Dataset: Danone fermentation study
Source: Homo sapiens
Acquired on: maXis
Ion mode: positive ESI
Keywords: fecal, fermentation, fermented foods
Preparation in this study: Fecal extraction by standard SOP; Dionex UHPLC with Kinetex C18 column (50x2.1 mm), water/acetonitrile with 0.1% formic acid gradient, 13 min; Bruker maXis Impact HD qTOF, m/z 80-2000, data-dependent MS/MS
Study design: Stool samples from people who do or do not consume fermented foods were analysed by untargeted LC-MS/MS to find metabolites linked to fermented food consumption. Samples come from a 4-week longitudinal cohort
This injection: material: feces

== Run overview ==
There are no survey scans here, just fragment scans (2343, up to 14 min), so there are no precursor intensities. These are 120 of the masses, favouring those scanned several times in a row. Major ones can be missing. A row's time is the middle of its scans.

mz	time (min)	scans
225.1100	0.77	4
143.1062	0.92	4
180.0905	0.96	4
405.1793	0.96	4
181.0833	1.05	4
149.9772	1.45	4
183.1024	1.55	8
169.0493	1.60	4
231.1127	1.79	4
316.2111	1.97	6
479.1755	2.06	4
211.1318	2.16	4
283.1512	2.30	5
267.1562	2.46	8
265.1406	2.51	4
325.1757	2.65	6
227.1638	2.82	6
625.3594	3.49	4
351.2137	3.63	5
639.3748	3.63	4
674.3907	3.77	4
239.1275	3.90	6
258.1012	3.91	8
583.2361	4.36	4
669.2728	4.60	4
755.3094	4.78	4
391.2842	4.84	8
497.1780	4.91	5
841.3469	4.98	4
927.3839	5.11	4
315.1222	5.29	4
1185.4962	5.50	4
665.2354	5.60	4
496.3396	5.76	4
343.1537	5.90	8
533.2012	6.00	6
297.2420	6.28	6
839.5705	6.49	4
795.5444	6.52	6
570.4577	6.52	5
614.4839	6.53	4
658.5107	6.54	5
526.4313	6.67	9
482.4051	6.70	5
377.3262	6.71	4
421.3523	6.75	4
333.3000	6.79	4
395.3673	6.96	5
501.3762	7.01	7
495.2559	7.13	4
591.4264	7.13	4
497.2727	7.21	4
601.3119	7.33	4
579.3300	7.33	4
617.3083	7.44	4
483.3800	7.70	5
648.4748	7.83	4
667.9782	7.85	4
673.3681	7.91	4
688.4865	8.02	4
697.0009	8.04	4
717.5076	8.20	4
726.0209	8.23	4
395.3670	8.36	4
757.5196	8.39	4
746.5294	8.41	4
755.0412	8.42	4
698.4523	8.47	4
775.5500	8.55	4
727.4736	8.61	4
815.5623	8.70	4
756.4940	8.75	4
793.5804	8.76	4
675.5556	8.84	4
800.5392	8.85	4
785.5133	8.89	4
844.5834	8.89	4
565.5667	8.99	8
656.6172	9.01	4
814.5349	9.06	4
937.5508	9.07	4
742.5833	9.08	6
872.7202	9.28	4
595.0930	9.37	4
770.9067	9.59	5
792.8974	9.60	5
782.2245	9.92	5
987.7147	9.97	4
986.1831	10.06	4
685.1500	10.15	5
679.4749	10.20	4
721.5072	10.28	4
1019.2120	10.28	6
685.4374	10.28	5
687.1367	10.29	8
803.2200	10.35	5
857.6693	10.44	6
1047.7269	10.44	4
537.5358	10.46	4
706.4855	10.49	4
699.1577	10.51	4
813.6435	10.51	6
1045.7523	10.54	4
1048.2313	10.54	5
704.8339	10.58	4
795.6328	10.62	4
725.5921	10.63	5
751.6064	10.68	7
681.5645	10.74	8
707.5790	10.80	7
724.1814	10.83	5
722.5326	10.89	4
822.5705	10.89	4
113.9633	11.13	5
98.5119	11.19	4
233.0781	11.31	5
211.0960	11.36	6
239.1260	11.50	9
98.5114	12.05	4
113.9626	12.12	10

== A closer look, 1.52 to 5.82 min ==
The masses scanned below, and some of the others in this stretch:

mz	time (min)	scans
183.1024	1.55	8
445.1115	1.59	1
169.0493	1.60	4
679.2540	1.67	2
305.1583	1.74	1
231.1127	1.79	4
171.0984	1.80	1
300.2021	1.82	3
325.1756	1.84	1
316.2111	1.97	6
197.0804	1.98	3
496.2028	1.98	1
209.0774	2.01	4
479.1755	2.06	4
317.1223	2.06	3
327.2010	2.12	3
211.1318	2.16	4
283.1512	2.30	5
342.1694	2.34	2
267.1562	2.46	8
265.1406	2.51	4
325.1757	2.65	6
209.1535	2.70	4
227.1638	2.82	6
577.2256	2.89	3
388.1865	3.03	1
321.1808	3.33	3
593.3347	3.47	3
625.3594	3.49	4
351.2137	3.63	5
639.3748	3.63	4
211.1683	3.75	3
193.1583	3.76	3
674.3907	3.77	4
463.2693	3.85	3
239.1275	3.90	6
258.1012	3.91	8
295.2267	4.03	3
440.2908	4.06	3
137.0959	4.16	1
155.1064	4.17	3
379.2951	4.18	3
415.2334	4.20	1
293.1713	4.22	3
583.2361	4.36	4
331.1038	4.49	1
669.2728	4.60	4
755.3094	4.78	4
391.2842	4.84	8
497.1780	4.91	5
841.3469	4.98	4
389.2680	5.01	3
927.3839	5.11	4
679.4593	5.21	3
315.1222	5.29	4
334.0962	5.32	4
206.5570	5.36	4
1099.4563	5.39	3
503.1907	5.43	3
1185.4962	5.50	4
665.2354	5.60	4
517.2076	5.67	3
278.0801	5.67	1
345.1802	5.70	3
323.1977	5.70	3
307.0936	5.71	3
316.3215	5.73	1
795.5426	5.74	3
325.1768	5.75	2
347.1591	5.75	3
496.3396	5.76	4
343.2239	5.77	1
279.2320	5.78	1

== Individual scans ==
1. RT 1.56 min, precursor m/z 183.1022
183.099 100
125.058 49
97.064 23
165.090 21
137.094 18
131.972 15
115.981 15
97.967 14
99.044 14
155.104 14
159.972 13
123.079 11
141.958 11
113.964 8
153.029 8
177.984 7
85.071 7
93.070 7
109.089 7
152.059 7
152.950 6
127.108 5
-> Formula candidates: C10H15O3+ 0.70. Top candidate: [M+H]+ of C10H14O3. Under C10H15O3+: assigned ions: 165.090 C10H13O2+, 125.058 C7H9O2+, 99.044 C5H7O2+, 97.064 C6H9O+, 93.070 C7H9+.

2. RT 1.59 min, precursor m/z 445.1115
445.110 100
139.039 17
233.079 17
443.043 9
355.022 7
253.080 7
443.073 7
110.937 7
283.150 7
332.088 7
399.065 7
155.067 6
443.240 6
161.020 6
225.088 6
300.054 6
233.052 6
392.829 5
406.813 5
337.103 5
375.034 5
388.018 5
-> Best ion formula, uncertain: C20H22NaO10+. This ion alone may not settle the call.

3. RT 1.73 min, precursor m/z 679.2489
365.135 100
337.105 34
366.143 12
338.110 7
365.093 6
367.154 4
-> Formula candidates: C35H39N2O12+ 0.13.

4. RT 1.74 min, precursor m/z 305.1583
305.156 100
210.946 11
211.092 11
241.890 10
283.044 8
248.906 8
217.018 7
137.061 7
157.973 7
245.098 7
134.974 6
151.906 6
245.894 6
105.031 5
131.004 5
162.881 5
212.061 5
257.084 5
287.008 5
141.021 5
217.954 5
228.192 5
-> Best ion formula, uncertain: C12H26NaO7+. This ion alone may not settle the call.

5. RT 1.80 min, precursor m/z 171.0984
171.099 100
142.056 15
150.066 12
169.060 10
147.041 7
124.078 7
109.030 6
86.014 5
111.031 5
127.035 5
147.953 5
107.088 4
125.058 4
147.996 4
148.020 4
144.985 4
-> Best ion formula, uncertain: C7H16NaO3+. This scan alone may not settle the call.

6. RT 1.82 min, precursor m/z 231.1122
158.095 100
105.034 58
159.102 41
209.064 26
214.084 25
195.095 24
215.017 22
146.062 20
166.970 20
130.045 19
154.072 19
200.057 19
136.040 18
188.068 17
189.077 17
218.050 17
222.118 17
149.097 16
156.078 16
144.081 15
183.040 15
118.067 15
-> Fragments with one fitting formula: 159.102 C8H15O3+, 158.095 C11H12N+, 144.081 C10H10N+.

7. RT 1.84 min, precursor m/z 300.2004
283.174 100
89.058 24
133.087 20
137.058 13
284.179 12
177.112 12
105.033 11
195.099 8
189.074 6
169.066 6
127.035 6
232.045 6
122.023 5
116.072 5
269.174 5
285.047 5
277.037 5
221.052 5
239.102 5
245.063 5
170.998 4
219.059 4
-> [M+NH4]+ of C12H26O7; best candidate, uncertain: Hexaethylene glycol, OCCOCCOCCOCCOCCOCCO. This scan alone may not settle the call. Estimated probability 0.54.
Candidates for C12H26O7 [M+NH4]+, with the chance of each:
Hexaethylene glycol, OCCOCCOCCOCCOCCOCCO 0.54
something else 0.46
Peak assignments:
105.033 C7H5O+
283.174 C12H27O7+ loss of NH3

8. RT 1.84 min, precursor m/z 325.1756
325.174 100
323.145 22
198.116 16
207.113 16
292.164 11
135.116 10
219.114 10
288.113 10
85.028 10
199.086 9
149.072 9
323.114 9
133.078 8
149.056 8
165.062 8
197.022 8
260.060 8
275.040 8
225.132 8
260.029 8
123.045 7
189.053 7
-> Fragments with one fitting formula: 135.116 C10H15+, 85.028 C4H5O2+.

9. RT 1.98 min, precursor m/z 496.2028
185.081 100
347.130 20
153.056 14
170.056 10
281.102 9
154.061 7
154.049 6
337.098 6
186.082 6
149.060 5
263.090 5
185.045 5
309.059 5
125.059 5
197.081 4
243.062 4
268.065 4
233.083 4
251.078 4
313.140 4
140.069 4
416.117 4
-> C20H34NO13+; most likely C20H30O13 as [M+NH4]+. No structure assigned. Estimated probability 0.98.
Peak assignments:
125.059 C7H9O2+
149.060 C9H9O2+
154.049 C7H8NO3+
185.081 C9H13O4+
197.081 C10H13O4+
263.090 C14H15O5+
337.098 C9H21O13+

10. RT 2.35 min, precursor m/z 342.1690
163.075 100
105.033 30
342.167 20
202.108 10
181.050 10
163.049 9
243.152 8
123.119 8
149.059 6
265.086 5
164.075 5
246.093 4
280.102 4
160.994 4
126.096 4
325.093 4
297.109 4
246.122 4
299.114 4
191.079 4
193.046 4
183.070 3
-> The ion is C20H24NO4+. Estimated probability 0.94.
Peak assignments:
105.033 C7H5O+
149.059 C9H9O2+
163.075 C10H11O2+
181.050 C9H9O4+
202.108 C9H16NO4+
265.086 C17H13O3+
342.167 C20H24NO4+ precursor

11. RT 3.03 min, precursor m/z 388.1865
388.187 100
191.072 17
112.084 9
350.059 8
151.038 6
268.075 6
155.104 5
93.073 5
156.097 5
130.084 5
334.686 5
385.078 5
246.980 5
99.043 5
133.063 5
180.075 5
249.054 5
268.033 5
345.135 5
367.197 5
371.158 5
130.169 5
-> Best ion formula, uncertain: C20H26N3O5+.

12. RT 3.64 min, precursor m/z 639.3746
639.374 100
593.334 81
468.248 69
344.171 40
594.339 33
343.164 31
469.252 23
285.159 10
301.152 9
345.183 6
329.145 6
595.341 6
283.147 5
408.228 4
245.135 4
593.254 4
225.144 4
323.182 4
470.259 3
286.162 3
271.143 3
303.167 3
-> C35H51N4O7+; most likely C35H50N4O7 as [M+H]+. No structure assigned. Estimated probability 0.91. Class: Tetrapyrroles and derivatives.
Peak assignments:
225.144 C8H21N2O5+
283.147 C22H19+
285.159 C17H21N2O2+
301.152 C17H21N2O3+
323.182 C13H27N2O7+
329.145 C13H21N4O6+
343.164 C19H23N2O4+
344.171 C16H26NO7+
345.183 C24H25O2+
468.248 C26H34N3O5+
593.334 C33H45N4O6+ loss of C2H6O
639.374 C35H51N4O7+ precursor

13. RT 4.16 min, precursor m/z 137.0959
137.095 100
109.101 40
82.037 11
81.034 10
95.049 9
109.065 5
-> The ion is C9H13O+. This scan alone may not settle the call. Estimated probability 0.98.
Peak assignments:
81.034 C5H5O+ loss of C4H8
95.049 C6H7O+ loss of C3H6
109.101 C8H13+ loss of CO
137.095 C9H13O+ precursor

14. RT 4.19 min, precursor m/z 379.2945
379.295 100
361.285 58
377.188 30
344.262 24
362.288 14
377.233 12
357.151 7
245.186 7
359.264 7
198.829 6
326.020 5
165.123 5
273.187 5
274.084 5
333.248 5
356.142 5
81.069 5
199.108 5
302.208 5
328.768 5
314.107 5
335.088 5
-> Best ion formula, uncertain: C22H39N2O3+.

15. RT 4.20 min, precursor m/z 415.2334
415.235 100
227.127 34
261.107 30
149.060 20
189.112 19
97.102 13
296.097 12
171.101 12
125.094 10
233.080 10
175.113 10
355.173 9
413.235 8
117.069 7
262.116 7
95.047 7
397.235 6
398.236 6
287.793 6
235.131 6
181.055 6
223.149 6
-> Fragments with one fitting formula: 117.069 C9H9+.

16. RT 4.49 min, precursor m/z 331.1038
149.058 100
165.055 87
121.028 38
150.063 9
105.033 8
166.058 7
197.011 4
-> Formula candidates: C15H15N4O5+ 0.46.

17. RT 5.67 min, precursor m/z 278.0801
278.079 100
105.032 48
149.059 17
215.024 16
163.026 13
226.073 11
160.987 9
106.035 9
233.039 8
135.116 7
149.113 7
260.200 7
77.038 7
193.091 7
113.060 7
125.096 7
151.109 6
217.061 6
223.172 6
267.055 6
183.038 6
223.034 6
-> Fragments with one fitting formula: 113.060 C6H9O2+, 77.038 C6H5+.

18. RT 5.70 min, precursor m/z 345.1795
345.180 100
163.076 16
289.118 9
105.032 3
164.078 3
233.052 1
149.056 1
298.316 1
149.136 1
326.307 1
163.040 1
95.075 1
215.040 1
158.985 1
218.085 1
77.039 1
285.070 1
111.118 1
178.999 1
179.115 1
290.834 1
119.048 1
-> The ion is C19H25N2O4+. This scan alone may not settle the call. Estimated probability 0.93.
Peak assignments:
77.039 C6H5+
149.056 C4H9N2O4+
163.076 C10H11O2+
289.118 C15H17N2O4+ loss of C4H8
345.180 C19H25N2O4+ precursor

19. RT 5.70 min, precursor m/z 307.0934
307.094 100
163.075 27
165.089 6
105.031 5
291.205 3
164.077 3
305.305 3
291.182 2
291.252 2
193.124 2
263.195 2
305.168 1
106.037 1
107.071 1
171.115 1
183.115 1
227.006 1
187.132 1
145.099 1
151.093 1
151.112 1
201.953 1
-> Best ion formula, uncertain: C17H16NaO4+. Estimated probability 0.86.
Candidates for C17H16O4 [M+Na]+, with the chance of each:
CC(COC(=O)c1ccccc1)OC(=O)c1ccccc1 0.25
3-benzoyloxypropyl benzoate, O=C(OCCCOC(=O)c1ccccc1)c1ccccc1 0.05
something else 0.70
Peak assignments:
105.031 C5H6NaO+
163.075 C10H11O2+
307.094 C17H16NaO4+ precursor

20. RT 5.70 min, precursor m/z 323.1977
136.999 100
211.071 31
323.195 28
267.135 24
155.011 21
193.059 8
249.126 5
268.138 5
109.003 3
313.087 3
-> Best ion formula, uncertain: C15H32O5P+. This scan alone may not settle the call. Estimated probability 0.69.
Candidates for C15H31O5P [M+H]+, with the chance of each:
(1-dodecoxy-1-oxopropan-2-yl)phosphonic acid, CCCCCCCCCCCCOC(=O)C(C)P(=O)(O)O 0.16
butyl 3-dibutoxyphosphorylpropanoate, CCCCOC(=O)CCP(=O)(OCCCC)OCCCC 0.04
(3-dodecoxy-3-oxopropyl)phosphonic acid, CCCCCCCCCCCCOC(=O)CCP(=O)(O)O 0.03
butyl 3-[bis[(2-methylpropan-2-yl)oxy]phosphoryl]propanoate, CCCCOC(=O)CCP(=O)(OC(C)(C)C)OC(C)(C)C 0.03
something else 0.74
Peak assignments:
136.999 C3H6O4P+
267.135 C11H24O5P+ loss of C4H8
323.195 C15H32O5P+ precursor

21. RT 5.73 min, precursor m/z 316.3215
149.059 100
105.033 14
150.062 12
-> The ion is C19H42NO2+.

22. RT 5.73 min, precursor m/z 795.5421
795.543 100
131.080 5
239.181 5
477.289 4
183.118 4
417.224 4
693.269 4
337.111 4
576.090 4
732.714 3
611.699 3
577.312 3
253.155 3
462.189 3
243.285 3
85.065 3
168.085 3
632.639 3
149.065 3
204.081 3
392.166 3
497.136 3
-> Best ion formula, uncertain: C39H80NaO14+. This ion alone may not settle the call.

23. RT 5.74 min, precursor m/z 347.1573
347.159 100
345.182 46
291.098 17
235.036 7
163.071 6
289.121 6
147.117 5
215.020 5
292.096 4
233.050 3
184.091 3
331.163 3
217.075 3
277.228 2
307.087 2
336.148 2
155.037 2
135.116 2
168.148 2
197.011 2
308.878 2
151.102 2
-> Best ion formula, uncertain: C14H29NaO6P+. This scan alone may not settle the call.

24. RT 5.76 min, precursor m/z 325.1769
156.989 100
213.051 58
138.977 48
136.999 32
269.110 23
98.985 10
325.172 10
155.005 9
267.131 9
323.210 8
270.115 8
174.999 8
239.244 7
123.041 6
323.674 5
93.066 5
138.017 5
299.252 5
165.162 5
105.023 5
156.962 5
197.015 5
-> C14H30O6P+; most likely C14H29O6P as [M+H]+. No structure assigned. This scan alone may not settle the call. Estimated probability 0.84.
Peak assignments:
136.999 C3H6O4P+
156.989 C2H6O6P+
213.051 C6H14O6P+

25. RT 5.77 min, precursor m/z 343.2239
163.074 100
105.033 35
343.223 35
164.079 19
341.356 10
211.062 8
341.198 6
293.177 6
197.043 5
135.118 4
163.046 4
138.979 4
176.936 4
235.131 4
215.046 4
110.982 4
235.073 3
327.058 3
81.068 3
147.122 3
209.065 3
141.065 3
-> [M+Na]+ of C20H32O3, probably Grindelic acid, CC1=CCC2C(C)(C)CCCC2(C)C12CCC(C)(CC(=O)O)O2. This scan alone may not settle the call. Estimated probability 0.76.
Candidates for C20H32O3 [M+Na]+, with the chance of each:
Grindelic acid, CC1=CCC2C(C)(C)CCCC2(C)C12CCC(C)(CC(=O)O)O2 0.76
something else 0.24
Peak assignments:
105.033 C7H5O+
163.074 C10H11O2+
235.131 C14H19O3+
343.223 C20H32NaO3+ precursor

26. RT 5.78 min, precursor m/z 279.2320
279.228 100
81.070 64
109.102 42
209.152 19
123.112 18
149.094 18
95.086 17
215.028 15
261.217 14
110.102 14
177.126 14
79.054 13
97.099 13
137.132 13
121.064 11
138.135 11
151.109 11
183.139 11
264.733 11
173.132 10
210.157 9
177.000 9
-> Fragments with one fitting formula: 137.132 C10H17+, 121.064 C8H9O+, 81.070 C6H9+, 79.054 C6H7+.

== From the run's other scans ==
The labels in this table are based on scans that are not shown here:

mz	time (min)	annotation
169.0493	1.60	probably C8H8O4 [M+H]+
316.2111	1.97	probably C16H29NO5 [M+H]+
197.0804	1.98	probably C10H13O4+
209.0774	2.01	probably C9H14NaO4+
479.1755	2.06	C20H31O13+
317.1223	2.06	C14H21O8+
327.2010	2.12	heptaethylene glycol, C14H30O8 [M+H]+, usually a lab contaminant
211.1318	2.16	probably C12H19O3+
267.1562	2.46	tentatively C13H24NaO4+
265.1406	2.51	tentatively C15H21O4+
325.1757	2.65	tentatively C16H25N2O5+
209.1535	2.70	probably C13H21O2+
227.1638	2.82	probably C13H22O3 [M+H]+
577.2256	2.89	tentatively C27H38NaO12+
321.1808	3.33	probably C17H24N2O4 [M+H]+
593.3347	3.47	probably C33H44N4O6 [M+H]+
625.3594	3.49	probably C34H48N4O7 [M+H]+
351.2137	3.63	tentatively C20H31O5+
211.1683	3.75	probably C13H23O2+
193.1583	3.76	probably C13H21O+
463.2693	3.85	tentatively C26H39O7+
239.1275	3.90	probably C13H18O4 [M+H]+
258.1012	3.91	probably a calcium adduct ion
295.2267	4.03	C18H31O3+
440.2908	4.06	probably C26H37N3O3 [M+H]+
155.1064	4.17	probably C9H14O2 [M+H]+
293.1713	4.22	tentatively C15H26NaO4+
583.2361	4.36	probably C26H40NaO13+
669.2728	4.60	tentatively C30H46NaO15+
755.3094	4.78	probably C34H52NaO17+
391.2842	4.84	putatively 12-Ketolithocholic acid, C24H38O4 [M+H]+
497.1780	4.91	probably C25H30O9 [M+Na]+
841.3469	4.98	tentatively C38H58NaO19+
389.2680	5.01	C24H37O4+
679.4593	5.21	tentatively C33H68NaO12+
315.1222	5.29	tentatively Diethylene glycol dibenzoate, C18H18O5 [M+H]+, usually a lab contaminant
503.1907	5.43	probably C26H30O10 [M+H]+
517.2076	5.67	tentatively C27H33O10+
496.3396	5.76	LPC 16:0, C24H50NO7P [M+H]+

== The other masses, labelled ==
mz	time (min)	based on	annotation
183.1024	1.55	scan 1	not assigned
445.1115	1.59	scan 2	tentatively C20H22NaO10+
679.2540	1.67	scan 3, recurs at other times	not assigned (perhaps background, or a peak's tail)
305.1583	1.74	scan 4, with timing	probably [M+Na]+ of the molecule that gives 300.2021 (tentatively Hexaethylene glycol), usually a lab contaminant
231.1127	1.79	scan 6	not assigned
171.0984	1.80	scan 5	tentatively C7H16NaO3+
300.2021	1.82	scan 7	tentatively Hexaethylene glycol, C12H26O7 [M+NH4]+, usually a lab contaminant
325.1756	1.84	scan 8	not assigned
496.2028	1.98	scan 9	probably C20H30O13 [M+NH4]+
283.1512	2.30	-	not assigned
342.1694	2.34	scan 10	C20H24NO4+
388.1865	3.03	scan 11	tentatively C20H26N3O5+
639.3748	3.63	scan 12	probably C35H50N4O7 [M+H]+
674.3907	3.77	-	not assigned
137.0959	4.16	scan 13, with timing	probably [M+H-H2O]+ of the molecule that gives 155.1064 (C9H14O2)
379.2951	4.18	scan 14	tentatively C22H39N2O3+
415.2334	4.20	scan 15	not assigned
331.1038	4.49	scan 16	not assigned
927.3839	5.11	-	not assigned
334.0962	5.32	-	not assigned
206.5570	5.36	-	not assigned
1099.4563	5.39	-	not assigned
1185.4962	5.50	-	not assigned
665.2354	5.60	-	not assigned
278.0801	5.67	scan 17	not assigned
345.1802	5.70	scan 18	probably C19H25N2O4+
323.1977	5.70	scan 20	tentatively C15H32O5P+
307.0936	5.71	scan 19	tentatively C17H16NaO4+
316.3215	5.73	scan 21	probably C19H42NO2+
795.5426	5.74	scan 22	tentatively C39H80NaO14+
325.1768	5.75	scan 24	probably C14H29O6P [M+H]+
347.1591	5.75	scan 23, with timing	probably [M+Na]+ of the molecule that gives 325.1768 (C14H29O6P)
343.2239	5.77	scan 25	likely Grindelic acid, C20H32O3 [M+Na]+
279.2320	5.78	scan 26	not assigned

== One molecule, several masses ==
- At 1.82 min, 2 masses probably come from one molecule, tentatively Hexaethylene glycol (C12H26O7), usually a lab contaminant: 300.2021 [M+NH4]+ and 305.1583 [M+Na]+.
- At 4.17 min, 2 masses probably come from one molecule, C9H14O2: 155.1064 [M+H]+ and 137.0959 [M+H-H2O]+.
- At 5.75 min, 2 masses probably come from one molecule, C14H29O6P: 325.1768 [M+H]+ and 347.1591 [M+Na]+.